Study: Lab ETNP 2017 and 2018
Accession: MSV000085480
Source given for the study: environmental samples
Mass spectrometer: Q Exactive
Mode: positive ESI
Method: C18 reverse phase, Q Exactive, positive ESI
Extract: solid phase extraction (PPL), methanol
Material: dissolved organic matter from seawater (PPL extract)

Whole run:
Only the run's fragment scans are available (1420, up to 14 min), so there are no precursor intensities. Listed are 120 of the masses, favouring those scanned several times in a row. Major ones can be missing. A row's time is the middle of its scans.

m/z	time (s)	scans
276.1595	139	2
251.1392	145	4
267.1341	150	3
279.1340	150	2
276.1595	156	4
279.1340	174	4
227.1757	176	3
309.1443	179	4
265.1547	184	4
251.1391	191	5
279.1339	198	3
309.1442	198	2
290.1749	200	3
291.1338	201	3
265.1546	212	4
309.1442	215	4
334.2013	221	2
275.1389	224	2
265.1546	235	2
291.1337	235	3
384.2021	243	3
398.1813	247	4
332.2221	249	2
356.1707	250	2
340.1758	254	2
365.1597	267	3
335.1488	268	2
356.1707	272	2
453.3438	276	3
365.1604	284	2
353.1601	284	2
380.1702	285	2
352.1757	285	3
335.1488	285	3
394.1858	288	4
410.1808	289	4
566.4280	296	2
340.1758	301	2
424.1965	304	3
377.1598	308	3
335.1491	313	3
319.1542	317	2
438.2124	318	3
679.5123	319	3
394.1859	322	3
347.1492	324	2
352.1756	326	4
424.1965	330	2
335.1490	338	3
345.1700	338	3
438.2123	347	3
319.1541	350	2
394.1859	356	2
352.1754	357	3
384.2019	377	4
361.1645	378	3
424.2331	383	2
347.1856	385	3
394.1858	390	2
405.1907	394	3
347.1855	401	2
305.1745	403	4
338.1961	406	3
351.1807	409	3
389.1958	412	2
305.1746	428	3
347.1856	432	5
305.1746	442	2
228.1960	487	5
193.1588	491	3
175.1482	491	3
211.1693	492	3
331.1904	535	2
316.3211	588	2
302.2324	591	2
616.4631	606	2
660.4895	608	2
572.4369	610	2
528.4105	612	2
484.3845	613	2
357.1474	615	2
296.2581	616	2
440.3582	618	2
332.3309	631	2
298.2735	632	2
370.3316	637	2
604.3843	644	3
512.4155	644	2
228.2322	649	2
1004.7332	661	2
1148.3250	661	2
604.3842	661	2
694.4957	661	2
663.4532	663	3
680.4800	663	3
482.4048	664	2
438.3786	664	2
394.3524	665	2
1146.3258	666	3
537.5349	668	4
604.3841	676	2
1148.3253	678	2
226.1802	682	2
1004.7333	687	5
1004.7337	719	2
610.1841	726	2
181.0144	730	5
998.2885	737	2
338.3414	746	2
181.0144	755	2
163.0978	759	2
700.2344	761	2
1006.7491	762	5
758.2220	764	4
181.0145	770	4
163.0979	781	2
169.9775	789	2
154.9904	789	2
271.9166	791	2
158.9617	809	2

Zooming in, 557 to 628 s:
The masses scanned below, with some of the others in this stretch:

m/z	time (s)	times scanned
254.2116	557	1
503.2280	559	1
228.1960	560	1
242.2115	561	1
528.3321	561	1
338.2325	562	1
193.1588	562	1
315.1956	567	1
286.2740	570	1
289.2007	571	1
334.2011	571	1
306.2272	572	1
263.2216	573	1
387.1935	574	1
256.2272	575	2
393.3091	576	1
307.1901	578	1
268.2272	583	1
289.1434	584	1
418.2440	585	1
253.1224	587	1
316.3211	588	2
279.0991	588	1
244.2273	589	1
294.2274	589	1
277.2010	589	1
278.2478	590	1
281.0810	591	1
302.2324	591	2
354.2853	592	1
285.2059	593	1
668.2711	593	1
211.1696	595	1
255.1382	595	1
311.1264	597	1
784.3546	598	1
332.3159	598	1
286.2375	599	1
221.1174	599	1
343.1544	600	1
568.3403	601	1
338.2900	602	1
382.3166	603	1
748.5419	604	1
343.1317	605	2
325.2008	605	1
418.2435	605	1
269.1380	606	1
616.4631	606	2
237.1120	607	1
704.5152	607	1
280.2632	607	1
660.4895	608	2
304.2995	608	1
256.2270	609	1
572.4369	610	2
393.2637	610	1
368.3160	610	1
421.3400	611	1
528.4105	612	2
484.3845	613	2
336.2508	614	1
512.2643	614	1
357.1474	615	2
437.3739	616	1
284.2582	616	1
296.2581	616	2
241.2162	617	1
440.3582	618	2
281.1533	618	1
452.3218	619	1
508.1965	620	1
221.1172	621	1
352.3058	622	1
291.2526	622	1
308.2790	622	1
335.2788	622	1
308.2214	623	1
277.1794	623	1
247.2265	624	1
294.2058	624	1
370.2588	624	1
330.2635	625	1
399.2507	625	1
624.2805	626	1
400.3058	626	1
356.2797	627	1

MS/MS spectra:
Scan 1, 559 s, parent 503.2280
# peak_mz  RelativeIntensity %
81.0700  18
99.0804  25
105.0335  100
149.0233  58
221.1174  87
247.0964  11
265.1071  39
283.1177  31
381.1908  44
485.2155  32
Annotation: Composition C27H35O9+; not identified further. Confidence 0.94. Class: Benzene and substituted derivatives.
Peak assignments:
- 81.0700: C6H9+
- 99.0804: C6H11O+
- 105.0335: C7H5O+
- 149.0233: C8H5O3+
- 221.1174: C13H17O3+
- 247.0964: C14H15O4+
- 265.1071: C14H17O5+
- 283.1177: C14H19O6+
- 381.1908: C20H29O7+
- 485.2155: C27H33O8+ loss of H2O

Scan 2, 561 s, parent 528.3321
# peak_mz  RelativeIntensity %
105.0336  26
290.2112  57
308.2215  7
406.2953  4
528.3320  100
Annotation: Level 4: C31H45NO6 | [M+H]+.
Peak assignments:
- 105.0336: C7H5O+
- 290.2112: C18H28NO2+
- 308.2215: C18H30NO3+
- 406.2953: C24H40NO4+
- 528.3320: C31H46NO6+ precursor

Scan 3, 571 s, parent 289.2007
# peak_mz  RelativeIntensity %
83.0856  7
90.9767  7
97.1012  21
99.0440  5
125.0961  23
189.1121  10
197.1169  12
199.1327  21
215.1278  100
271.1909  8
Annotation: Ion C15H29O5+, likely [M+H]+ of C15H28O5; structure open. Confidence 0.99.
Peak assignments:
- 83.0856: C6H11+
- 97.1012: C7H13+
- 99.0440: C5H7O2+
- 125.0961: C8H13O+
- 189.1121: C9H17O4+
- 199.1327: C11H19O3+ loss of C4H10O2
- 215.1278: C11H19O4+ loss of C4H10O
- 271.1909: C15H27O4+ loss of H2O
Ranked candidates for C15H28O5 [M+H]+:
- 1-O-butyl 9-O-(2-hydroxyethyl) nonanedioate, CCCCOC(=O)CCCCCCCC(=O)OCCO (0.18)
- something else (0.82)

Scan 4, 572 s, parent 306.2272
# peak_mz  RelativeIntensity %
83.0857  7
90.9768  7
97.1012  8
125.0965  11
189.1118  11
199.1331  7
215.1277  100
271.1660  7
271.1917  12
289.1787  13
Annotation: Comes out with scan 3, and together they fit one molecule, C15H28O5, as [M+H]+ there and [M+NH4]+ here. So this ion is probably C15H32NO5+.

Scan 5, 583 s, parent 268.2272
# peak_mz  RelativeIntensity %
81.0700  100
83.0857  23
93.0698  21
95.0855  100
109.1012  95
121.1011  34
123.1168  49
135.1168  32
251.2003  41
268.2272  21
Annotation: Composition C16H30NO2+; not identified further. Confidence 0.97.
Peak assignments:
- 81.0700: C6H9+
- 83.0857: C6H11+
- 93.0698: C7H9+
- 95.0855: C7H11+
- 109.1012: C8H13+
- 121.1011: C9H13+
- 123.1168: C9H15+
- 135.1168: C10H15+
- 251.2003: C16H27O2+ loss of NH3
- 268.2272: C16H30NO2+ precursor

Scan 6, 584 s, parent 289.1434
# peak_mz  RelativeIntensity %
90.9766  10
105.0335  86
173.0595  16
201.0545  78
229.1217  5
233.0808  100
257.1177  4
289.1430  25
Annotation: Composition C17H21O4+; not identified further. Confidence 0.99.
Peak assignments:
- 105.0335: C7H5O+
- 173.0595: C11H9O2+
- 201.0545: C12H9O3+ loss of C5H12O
- 229.1217: C15H17O2+ loss of C2H4O2
- 233.0808: C13H13O4+ loss of C4H8
- 257.1177: C16H17O3+ loss of CH4O
- 289.1430: C17H21O4+ precursor

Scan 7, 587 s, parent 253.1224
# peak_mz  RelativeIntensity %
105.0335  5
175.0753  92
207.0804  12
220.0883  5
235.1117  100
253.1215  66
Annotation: Ion C17H17O2+, likely [M+H]+ of C17H16O2; structure open. Confidence 0.99.
Peak assignments:
- 105.0335: C7H5O+
- 175.0753: C11H11O2+ loss of C6H6
- 207.0804: C15H11O+ loss of C2H6O
- 235.1117: C17H15O+ loss of H2O
- 253.1215: C17H17O2+ precursor

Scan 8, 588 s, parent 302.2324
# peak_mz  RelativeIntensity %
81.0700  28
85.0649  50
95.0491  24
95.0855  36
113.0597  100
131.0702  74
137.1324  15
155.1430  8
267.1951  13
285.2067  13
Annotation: Composition C16H32NO4+; not identified further. Confidence 1.00.
Peak assignments:
- 81.0700: C6H9+
- 85.0649: C5H9O+
- 95.0491: C6H7O+
- 95.0855: C7H11+
- 113.0597: C6H9O2+
- 131.0702: C6H11O3+
- 137.1324: C10H17+
- 155.1430: C10H19O+
- 267.1951: C16H27O3+ loss of H2O + NH3
- 285.2067: C16H29O4+ loss of NH3

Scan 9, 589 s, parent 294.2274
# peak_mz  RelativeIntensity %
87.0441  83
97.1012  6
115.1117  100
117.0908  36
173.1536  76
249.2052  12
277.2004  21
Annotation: Ion C14H32NO5+, likely [M+NH4]+ of C14H28O5; structure open. Confidence 0.98.
Peak assignments:
- 87.0441: C4H7O2+
- 97.1012: C7H13+
- 115.1117: C7H15O+
- 117.0908: C6H13O2+
- 173.1536: C10H21O2+
- 249.2052: C13H29O4+ loss of CH3NO
- 277.2004: C14H29O5+ loss of NH3
Ranked candidates for C14H28O5 [M+NH4]+:
- 2-[2-(2-butoxypropoxy)propoxy]propyl formate, CCCCOC(C)COC(C)COC(C)COC=O (0.09)
- CCCCOCC(C)OCC(C)OCC(C)OC=O (in silico) (0.07)
- CCCCOCCCOCCCOCCCOC=O (in silico) (0.03)
- 2-[2-(2-butan-2-yloxypropoxy)propoxy]propyl formate, CCC(C)OC(C)COC(C)COC(C)COC=O (0.03)
- something else (0.78)

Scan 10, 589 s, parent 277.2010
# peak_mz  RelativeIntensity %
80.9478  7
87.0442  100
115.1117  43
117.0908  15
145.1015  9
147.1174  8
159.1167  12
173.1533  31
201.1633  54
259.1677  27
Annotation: Comes out with scan 9, and the two masses fit one molecule, C14H28O5, as [M+NH4]+ there and [M+H]+ here. The ion is then C14H29O5+.
Peak assignments:
- 87.0442: C4H7O2+
- 115.1117: C7H15O+
- 117.0908: C6H13O2+
- 145.1015: C11H13+
- 147.1174: C11H15+
- 159.1167: C12H15+
- 173.1533: C10H21O2+

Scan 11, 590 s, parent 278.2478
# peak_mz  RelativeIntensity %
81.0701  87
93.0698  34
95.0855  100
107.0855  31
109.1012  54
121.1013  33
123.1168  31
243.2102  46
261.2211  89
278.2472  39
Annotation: Composition C18H32NO+; not identified further. Confidence 0.96.
Peak assignments:
- 81.0701: C6H9+
- 93.0698: C7H9+
- 95.0855: C7H11+
- 107.0855: C8H11+
- 109.1012: C8H13+
- 121.1013: C9H13+
- 123.1168: C9H15+
- 243.2102: C18H27+ loss of H2O + NH3
- 261.2211: C18H29O+ loss of NH3
- 278.2472: C18H32NO+ precursor

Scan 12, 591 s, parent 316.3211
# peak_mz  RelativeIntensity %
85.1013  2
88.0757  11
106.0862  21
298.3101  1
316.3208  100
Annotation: Composition C19H42NO2+; not identified further. Confidence 1.00.
Peak assignments:
- 85.1013: C6H13+
- 298.3101: C19H40NO+ loss of H2O
- 316.3208: C19H42NO2+ precursor

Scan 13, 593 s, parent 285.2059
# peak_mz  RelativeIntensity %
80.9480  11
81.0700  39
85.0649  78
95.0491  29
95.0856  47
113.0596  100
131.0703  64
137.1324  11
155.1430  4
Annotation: Composition C16H29O4+; not identified further. Confidence 0.99.
Peak assignments:
- 81.0700: C6H9+
- 85.0649: C5H9O+
- 95.0491: C6H7O+
- 95.0856: C7H11+
- 113.0596: C6H9O2+
- 131.0703: C6H11O3+
- 137.1324: C10H17+
- 155.1430: C10H19O+

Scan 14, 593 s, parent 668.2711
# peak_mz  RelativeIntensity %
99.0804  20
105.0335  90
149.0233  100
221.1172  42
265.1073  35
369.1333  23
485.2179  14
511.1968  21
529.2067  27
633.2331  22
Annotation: Losses from the precursor: H2O + NH3 to 633.2331. Fragments with one fitting formula: 99.0804 C6H11O+. Candidate ion formulas, none certain: C35H42NO12+ 0.30.

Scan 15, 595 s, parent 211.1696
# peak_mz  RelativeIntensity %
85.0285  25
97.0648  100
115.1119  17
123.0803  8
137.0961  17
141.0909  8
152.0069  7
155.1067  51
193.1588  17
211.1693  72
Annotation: Composition C13H23O2+; not identified further. Confidence 1.00.
Peak assignments:
- 85.0285: C4H5O2+
- 97.0648: C6H9O+
- 115.1119: C7H15O+ loss of C6H8O
- 123.0803: C8H11O+ loss of C5H12O
- 137.0961: C9H13O+ loss of C4H10O
- 141.0909: C8H13O2+ loss of C5H10
- 155.1067: C9H15O2+ loss of C4H8
- 193.1588: C13H21O+ loss of H2O
- 211.1693: C13H23O2+ precursor

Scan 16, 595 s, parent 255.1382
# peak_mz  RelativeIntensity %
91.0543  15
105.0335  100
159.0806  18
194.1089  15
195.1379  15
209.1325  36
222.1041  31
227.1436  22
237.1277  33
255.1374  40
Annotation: Composition C17H19O2+; not identified further. Confidence 1.00.
Peak assignments:
- 91.0543: C7H7+
- 105.0335: C7H5O+
- 159.0806: C11H11O+ loss of C6H8O
- 194.1089: C15H14+•
- 209.1325: C16H17+ loss of CH2O2
- 222.1041: C16H14O+•
- 227.1436: C16H19O+ loss of CO
- 237.1277: C17H17O+ loss of H2O
- 255.1374: C17H19O2+ precursor

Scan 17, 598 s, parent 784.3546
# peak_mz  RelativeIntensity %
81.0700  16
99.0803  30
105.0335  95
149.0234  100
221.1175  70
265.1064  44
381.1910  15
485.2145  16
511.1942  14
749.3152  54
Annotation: Losses from the precursor: H2O + NH3 to 749.3152. Fragments with one fitting formula: 99.0803 C6H11O+, 81.0700 C6H9+.

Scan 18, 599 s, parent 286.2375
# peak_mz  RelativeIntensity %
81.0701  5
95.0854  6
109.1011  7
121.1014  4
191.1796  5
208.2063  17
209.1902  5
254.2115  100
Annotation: Composition C16H32NO3+; not identified further. Confidence 0.99.
Peak assignments:
- 81.0701: C6H9+
- 95.0854: C7H11+
- 109.1011: C8H13+
- 121.1014: C9H13+
- 191.1796: C14H23+
- 208.2063: C14H26N+ loss of C2H6O3
- 209.1902: C14H25O+ loss of C2H7NO2
- 254.2115: C15H28NO2+ loss of CH4O

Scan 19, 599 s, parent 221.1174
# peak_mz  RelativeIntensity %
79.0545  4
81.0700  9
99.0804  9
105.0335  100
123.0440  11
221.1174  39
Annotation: Composition C13H17O3+; not identified further. Confidence 1.00. Class: Benzene and substituted derivatives.
Peak assignments:
- 79.0545: C6H7+
- 81.0700: C6H9+
- 99.0804: C6H11O+
- 105.0335: C7H5O+
- 123.0440: C7H7O2+ loss of C6H10O
- 221.1174: C13H17O3+ precursor

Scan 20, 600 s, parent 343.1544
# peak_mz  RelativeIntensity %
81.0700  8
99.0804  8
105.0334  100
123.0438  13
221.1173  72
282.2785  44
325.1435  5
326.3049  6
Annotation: Ion C20H23O5+, likely [M+H]+ of C20H22O5; structure open. Confidence 0.99. Class: Benzene and substituted derivatives.
Peak assignments:
- 81.0700: C6H9+
- 99.0804: C6H11O+
- 105.0334: C7H5O+
- 123.0438: C7H7O2+
- 221.1173: C13H17O3+
- 325.1435: C20H21O4+ loss of H2O
Ranked candidates for C20H22O5 [M+H]+:
- [2-(benzoyloxymethyl)-2-(hydroxymethyl)butyl] benzoate, CCC(CO)(COC(=O)c1ccccc1)COC(=O)c1ccccc1 (0.43)
- something else (0.57)

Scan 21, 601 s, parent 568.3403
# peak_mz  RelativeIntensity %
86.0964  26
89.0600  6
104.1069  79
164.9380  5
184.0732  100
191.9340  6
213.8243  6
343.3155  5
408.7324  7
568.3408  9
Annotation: lysophosphatidylcholine; LPC 22:6; C30H50NO7P; [M+H]+.
Peak assignments:
- 86.0964: C5H12N+
- 104.1069: C5H14NO+
- 184.0732: C5H15NO4P+
- 568.3408: C30H51NO7P+ precursor

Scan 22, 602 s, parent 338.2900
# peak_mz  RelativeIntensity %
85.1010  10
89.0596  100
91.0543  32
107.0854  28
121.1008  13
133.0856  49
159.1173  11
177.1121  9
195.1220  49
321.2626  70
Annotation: Ion C17H40NO5+, likely [M+NH4]+ of C17H36O5; structure open. Confidence 0.95. Class: Organooxygen compounds.
Peak assignments:
- 85.1010: C6H13+
- 91.0543: C7H7+
- 107.0854: C8H11+
- 121.1008: C9H13+
- 159.1173: C12H15+
- 195.1220: C8H19O5+
- 321.2626: C17H37O5+ loss of NH3
Ranked candidates for C17H36O5 [M+NH4]+:
- 2-[2-[2-(2-nonoxyethoxy)ethoxy]ethoxy]ethanol, CCCCCCCCCOCCOCCOCCOCCO (0.34)
- 2-[2-[2-[2-(7-methyloctoxy)ethoxy]ethoxy]ethoxy]ethanol, CC(C)CCCCCCOCCOCCOCCOCCO (0.06)
- something else (0.60)

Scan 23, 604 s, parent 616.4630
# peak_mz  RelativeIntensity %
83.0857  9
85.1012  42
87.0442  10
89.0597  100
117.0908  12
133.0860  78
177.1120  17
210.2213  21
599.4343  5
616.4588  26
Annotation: Composition C30H66NO11+; not identified further. Confidence 0.99. Class: Organooxygen compounds.
Peak assignments:
- 83.0857: C6H11+
- 85.1012: C6H13+
- 87.0442: C4H7O2+
- 89.0597: C4H9O2+
- 117.0908: C6H13O2+
- 133.0860: C6H13O3+
- 177.1120: C8H17O4+
- 210.2213: C14H28N+
- 599.4343: C30H63O11+ loss of NH3
- 616.4588: C30H66NO11+ precursor

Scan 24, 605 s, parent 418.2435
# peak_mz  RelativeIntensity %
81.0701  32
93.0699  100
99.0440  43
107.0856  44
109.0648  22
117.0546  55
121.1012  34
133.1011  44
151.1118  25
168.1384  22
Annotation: Composition C20H36NO8+; not identified further. Confidence 0.94.
Peak assignments:
- 81.0701: C6H9+
- 93.0699: C7H9+
- 99.0440: C5H7O2+
- 107.0856: C8H11+
- 109.0648: C7H9O+
- 117.0546: C5H9O3+
- 121.1012: C9H13+
- 133.1011: C10H13+
- 151.1118: C10H15O+
- 168.1384: C10H18NO+

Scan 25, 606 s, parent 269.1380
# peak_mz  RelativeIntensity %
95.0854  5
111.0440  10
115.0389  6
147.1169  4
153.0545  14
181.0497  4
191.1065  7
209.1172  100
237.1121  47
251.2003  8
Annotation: Ion C14H21O5+, likely [M+H]+ of C14H20O5; structure open. Confidence 0.97.
Peak assignments:
- 95.0854: C7H11+
- 111.0440: C6H7O2+
- 115.0389: C5H7O3+
- 147.1169: C11H15+
- 153.0545: C8H9O3+
- 181.0497: C9H9O4+ loss of C5H12O
- 191.1065: C12H15O2+ loss of C2H6O3
- 209.1172: C12H17O3+ loss of C2H4O2
- 237.1121: C13H17O4+ loss of CH4O
Ranked candidates for C14H20O5 [M+H]+:
- methyl 5-(4,4-dimethyl-2,6-dioxocyclohexyl)-5-oxopentanoate, COC(=O)CCCC(=O)C1C(=O)CC(C)(C)CC1=O (0.17)
- COC(=O)CC1CCOC(=O)C12CC(C)(C)CC2=O (0.12)
- COC(=O)CCC(O)=C1C(=O)CC(C)(C)C(C)C1=O (in silico) (0.04)
- something else (0.67)

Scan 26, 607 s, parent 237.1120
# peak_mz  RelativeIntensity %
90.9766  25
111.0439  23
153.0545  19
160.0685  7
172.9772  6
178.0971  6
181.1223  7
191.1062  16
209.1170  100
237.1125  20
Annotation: Composition C13H17O4+; not identified further. Confidence 1.00.
Peak assignments:
- 111.0439: C6H7O2+
- 153.0545: C8H9O3+ loss of C5H8O
- 181.1223: C11H17O2+ loss of C2O2
- 191.1062: C12H15O2+ loss of CH2O2
- 209.1170: C12H17O3+ loss of CO
- 237.1125: C13H17O4+ precursor

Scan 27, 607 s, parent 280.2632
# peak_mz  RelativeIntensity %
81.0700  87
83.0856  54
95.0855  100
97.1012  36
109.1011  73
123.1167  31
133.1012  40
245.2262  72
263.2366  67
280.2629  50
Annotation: Composition C18H34NO+; not identified further. Confidence 0.99. Class: Fatty Acyls. May be an in-source fragment.
Peak assignments:
- 81.0700: C6H9+
- 83.0856: C6H11+
- 95.0855: C7H11+
- 97.1012: C7H13+
- 109.1011: C8H13+
- 123.1167: C9H15+
- 133.1012: C10H13+
- 245.2262: C18H29+ loss of H2O + NH3
- 263.2366: C18H31O+ loss of NH3
- 280.2629: C18H34NO+ precursor

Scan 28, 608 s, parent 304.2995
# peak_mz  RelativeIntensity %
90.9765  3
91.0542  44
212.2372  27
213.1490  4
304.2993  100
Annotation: Benzododecinium, CCCCCCCCCCCC[N+](C)(C)Cc1ccccc1 or a close isomer (C21H38N, [M]+). Confidence 0.97. Class: Benzene and substituted derivatives.
Peak assignments:
- 91.0542: C7H7+
- 212.2372: C14H30N+ loss of C7H8
- 304.2993: C21H38N+ precursor

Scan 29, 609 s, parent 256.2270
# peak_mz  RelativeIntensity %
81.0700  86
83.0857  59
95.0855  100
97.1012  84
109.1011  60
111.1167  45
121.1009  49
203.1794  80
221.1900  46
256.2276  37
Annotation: Composition C15H30NO2+; not identified further. Confidence 0.99.
Peak assignments:
- 81.0700: C6H9+
- 83.0857: C6H11+
- 95.0855: C7H11+
- 97.1012: C7H13+
- 109.1011: C8H13+
- 111.1167: C8H15+
- 121.1009: C9H13+
- 203.1794: C15H23+ loss of 2 H2O + NH3
- 221.1900: C15H25O+ loss of H2O + NH3
- 256.2276: C15H30NO2+ precursor

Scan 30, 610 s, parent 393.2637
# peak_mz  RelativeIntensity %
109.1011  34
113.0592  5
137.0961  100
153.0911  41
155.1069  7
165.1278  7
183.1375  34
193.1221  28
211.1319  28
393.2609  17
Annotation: Composition C23H37O5+; not identified further. Confidence 0.99.
Peak assignments:
- 109.1011: C8H13+
- 113.0592: C6H9O2+
- 137.0961: C9H13O+
- 153.0911: C9H13O2+
- 155.1069: C9H15O2+
- 165.1278: C11H17O+
- 183.1375: C11H19O2+
- 193.1221: C12H17O2+
- 211.1319: C12H19O3+
- 393.2609: C23H37O5+ precursor

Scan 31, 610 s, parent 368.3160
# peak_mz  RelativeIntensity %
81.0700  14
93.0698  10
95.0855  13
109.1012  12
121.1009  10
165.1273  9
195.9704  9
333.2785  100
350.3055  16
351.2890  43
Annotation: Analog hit: 5-(1,2,4a,5-tetramethyl-7-oxo-3,4,8,8a-tetrahydro-2H-naphthalen-1-yl)-3-methylpentanoic acid | CC1=CC(=O)CC2C1(C)CCC(C)C2(C)CCC(C)CC(=O)O | [M+NH4]+ | delta +30.0470 | +C2H6. Ion C22H42NO3+, neutral C22H38O3. The scaffold is a hypothesis.
Peak assignments:
- 81.0700: C6H9+
- 93.0698: C7H9+
- 95.0855: C7H11+
- 109.1012: C8H13+
- 121.1009: C9H13+
- 165.1273: C11H17O+
- 333.2785: C22H37O2+ loss of H2O + NH3
- 351.2890: C22H39O3+ loss of NH3

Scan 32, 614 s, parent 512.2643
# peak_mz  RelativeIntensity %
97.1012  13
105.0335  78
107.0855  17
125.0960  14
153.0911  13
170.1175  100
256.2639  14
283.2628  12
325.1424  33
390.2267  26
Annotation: Ion formula probably C29H38NO7+. Confidence 0.59.
Peak assignments:
- 97.1012: C7H13+
- 105.0335: C7H5O+
- 107.0855: C8H11+
- 125.0960: C8H13O+
- 153.0911: C9H13O2+
- 170.1175: C9H16NO2+
- 325.1424: C20H21O4+
- 390.2267: C22H32NO5+

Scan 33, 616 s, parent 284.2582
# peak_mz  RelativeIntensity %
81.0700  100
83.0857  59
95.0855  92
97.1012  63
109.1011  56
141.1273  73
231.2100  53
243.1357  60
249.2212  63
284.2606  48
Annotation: Composition C17H34NO2+; not identified further. Confidence 1.00.
Peak assignments:
- 81.0700: C6H9+
- 83.0857: C6H11+
- 95.0855: C7H11+
- 97.1012: C7H13+
- 109.1011: C8H13+
- 141.1273: C9H17O+
- 231.2100: C17H27+ loss of 2 H2O + NH3
- 249.2212: C17H29O+ loss of H2O + NH3
- 284.2606: C17H34NO2+ precursor

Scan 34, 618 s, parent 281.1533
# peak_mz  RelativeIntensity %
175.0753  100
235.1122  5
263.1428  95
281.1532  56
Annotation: Ion C19H21O2+, likely [M+H]+ of C19H20O2; structure open. Confidence 0.84.
Peak assignments:
- 175.0753: C11H11O2+
- 235.1122: C17H15O+ loss of C2H6O
- 263.1428: C19H19O+ loss of H2O
- 281.1532: C19H21O2+ precursor

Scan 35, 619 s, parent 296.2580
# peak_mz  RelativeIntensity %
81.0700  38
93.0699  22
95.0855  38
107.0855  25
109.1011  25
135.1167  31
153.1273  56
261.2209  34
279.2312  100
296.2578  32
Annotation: Composition C18H34NO2+; not identified further. Confidence 1.00.
Peak assignments:
- 81.0700: C6H9+
- 93.0699: C7H9+
- 95.0855: C7H11+
- 107.0855: C8H11+
- 109.1011: C8H13+
- 135.1167: C10H15+
- 153.1273: C10H17O+
- 261.2209: C18H29O+ loss of H2O + NH3
- 279.2312: C18H31O2+ loss of NH3
- 296.2578: C18H34NO2+ precursor

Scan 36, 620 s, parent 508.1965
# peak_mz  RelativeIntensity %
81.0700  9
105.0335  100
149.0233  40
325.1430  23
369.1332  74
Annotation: Ion C28H30NO8+, likely [M+NH4]+ of C28H26O8; structure open. Confidence 0.99.
Peak assignments:
- 81.0700: C6H9+
- 105.0335: C7H5O+
- 149.0233: C8H5O3+
- 325.1430: C20H21O4+
- 369.1332: C21H21O6+

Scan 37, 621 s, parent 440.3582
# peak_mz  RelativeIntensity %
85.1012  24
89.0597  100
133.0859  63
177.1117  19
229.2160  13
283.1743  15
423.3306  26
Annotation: Ion C22H50NO7+, likely [M+NH4]+ of C22H46O7; structure open. Confidence 0.98.
Peak assignments:
- 85.1012: C6H13+
- 89.0597: C4H9O2+
- 133.0859: C6H13O3+
- 177.1117: C8H17O4+
- 229.2160: C14H29O2+
- 283.1743: C12H27O7+
- 423.3306: C22H47O7+ loss of NH3
Ranked candidates for C22H46O7 [M+NH4]+:
- CCCCCCCCCCOCCOCCOCCOCCOCCOCCO (0.45)
- CC(C)CCCCCCCOCCOCCOCCOCCOCCOCCO (0.06)
- something else (0.49)

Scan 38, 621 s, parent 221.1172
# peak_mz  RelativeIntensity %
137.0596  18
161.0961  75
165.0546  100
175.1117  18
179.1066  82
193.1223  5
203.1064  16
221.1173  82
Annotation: Composition C13H17O3+; not identified further. Confidence 1.00.
Peak assignments:
- 137.0596: C8H9O2+ loss of C5H8O
- 161.0961: C11H13O+ loss of C2H4O2
- 165.0546: C9H9O3+ loss of C4H8
- 175.1117: C12H15O+ loss of CH2O2
- 179.1066: C11H15O2+ loss of C2H2O
- 193.1223: C12H17O2+ loss of CO
- 203.1064: C13H15O2+ loss of H2O
- 221.1173: C13H17O3+ precursor

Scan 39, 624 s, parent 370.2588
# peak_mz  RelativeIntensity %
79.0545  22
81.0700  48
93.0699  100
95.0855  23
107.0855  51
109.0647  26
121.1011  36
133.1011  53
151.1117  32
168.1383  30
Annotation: Composition C20H36NO5+; not identified further. Confidence 1.00.
Peak assignments:
- 79.0545: C6H7+
- 81.0700: C6H9+
- 93.0699: C7H9+
- 95.0855: C7H11+
- 107.0855: C8H11+
- 109.0647: C7H9O+
- 121.1011: C9H13+
- 133.1011: C10H13+
- 151.1117: C10H15O+
- 168.1383: C10H18NO+

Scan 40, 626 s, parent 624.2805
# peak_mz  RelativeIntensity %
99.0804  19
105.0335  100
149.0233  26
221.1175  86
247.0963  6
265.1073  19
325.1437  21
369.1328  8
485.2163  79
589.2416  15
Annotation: Losses from the precursor: H2O + NH3 to 589.2416. Candidate ion formulas, none certain: C34H42NO10+ 0.57; C27H47NO13P+ 0.08. If C34H42NO10+: fragment formulas: 589.2416 C34H37O9+, 485.2163 C27H33O8+, 369.1328 C21H21O6+, 325.1437 C20H21O4+, 265.1073 C14H17O5+, 247.0963 C14H15O4+, 221.1175 C13H17O3+, 149.0233 C8H5O3+, 105.0335 C7H5O+, 99.0804 C6H11O+.

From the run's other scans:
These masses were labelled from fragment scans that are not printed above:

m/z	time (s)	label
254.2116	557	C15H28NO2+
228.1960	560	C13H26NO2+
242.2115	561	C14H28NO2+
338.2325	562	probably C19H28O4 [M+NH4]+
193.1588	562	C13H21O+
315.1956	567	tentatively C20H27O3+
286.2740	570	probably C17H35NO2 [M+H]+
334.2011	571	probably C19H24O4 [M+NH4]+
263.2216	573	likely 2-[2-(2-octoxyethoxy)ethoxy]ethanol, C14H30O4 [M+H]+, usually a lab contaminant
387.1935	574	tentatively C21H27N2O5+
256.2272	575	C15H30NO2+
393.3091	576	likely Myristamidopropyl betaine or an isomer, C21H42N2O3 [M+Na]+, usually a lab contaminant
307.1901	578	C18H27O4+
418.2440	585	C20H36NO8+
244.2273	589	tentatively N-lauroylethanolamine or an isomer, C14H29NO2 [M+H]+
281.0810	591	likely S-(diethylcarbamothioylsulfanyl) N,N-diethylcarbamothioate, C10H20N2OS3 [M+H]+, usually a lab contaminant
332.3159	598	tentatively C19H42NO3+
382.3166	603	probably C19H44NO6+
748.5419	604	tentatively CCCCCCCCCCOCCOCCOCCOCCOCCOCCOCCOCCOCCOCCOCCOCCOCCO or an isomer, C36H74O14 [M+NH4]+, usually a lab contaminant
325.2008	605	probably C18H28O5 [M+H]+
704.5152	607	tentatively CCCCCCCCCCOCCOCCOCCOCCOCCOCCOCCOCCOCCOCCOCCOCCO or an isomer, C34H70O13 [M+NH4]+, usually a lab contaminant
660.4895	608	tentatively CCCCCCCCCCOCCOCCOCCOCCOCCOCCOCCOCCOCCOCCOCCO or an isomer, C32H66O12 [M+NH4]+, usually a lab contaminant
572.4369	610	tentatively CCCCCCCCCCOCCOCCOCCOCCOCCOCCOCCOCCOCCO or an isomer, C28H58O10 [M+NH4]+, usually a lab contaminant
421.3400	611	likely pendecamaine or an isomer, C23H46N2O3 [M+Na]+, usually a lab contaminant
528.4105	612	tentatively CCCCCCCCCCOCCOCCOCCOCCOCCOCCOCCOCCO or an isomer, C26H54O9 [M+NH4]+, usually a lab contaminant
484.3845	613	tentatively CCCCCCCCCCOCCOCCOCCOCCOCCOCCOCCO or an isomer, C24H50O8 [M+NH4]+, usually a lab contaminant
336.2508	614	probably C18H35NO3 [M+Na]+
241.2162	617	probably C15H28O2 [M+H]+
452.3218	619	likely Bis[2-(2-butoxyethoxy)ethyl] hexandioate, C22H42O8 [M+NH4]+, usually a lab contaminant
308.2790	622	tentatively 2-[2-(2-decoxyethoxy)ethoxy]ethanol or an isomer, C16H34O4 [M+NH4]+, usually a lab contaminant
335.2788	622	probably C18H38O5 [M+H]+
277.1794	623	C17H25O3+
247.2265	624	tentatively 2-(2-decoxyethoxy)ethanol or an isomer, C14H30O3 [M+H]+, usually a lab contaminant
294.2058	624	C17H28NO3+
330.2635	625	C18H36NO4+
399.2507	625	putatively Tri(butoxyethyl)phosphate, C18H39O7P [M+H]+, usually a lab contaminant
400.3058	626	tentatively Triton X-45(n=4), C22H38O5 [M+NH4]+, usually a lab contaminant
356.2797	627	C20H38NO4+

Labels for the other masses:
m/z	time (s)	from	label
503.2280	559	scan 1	C27H35O9+
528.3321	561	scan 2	probably C31H45NO6 [M+H]+
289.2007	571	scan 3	probably C15H28O5 [M+H]+
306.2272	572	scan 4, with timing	probably [M+NH4]+ of the molecule that gives 289.2007 (C15H28O5)
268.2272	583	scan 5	C16H30NO2+
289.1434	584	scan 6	C17H21O4+
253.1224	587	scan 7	probably C17H16O2 [M+H]+
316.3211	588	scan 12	C19H42NO2+
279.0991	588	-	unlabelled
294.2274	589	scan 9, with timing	probably [M+NH4]+ of the molecule that gives 277.2010 (C14H28O5)
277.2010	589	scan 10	probably C14H28O5 [M+H]+
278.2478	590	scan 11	C18H32NO+
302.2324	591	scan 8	C16H32NO4+
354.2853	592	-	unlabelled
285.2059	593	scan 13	C16H29O4+
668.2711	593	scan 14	unlabelled
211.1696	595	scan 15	C13H23O2+
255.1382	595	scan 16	C17H19O2+
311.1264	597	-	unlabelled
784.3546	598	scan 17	unlabelled
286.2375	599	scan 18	C16H32NO3+
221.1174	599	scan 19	C13H17O3+
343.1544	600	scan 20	probably C20H22O5 [M+H]+
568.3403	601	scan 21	LPC 22:6, C30H50NO7P [M+H]+
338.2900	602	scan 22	probably C17H36O5 [M+NH4]+
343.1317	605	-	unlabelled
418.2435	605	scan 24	C20H36NO8+
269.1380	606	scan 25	probably C14H20O5 [M+H]+
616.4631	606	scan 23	C30H66NO11+, in a PEG-type series, so probably a contaminant
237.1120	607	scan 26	C13H17O4+
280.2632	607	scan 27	C18H34NO+
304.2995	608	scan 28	Benzododecinium or an isomer, C21H38N [M]+, usually a lab contaminant
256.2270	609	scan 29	C15H30NO2+
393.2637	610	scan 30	C23H37O5+
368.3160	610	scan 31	probably C22H38O3 [M+NH4]+
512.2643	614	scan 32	tentatively C29H38NO7+
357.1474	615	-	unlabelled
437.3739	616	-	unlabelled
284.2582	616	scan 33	C17H34NO2+
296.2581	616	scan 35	C18H34NO2+
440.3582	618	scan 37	probably C22H46O7 [M+NH4]+, in a PEG-type series, so probably a contaminant
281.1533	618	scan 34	probably C19H20O2 [M+H]+
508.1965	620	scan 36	probably C28H26O8 [M+NH4]+
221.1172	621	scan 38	C13H17O3+
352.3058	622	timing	probably [M+NH4]+ of the molecule that gives 335.2788 (C18H38O5)
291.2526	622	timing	probably [M+H]+ of the molecule that gives 308.2790 (tentatively 2-[2-(2-decoxyethoxy)ethoxy]ethanol or an isomer), usually a lab contaminant
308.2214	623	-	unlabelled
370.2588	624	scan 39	C20H36NO5+
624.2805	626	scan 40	unlabelled

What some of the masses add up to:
- At 571 s, 2 masses probably come from one molecule, C15H28O5: 289.2007 [M+H]+ and 306.2272 [M+NH4]+.
- At 589 s, 2 masses probably come from one molecule, C14H28O5: 277.2010 [M+H]+ and 294.2274 [M+NH4]+.
- At 622 s, 2 masses probably come from one molecule, tentatively 2-[2-(2-decoxyethoxy)ethoxy]ethanol or an isomer (C16H34O4), usually a lab contaminant: 308.2790 [M+NH4]+ and 291.2526 [M+H]+.
- At 622 s, 2 masses probably come from one molecule, C18H38O5: 335.2788 [M+H]+ and 352.3058 [M+NH4]+.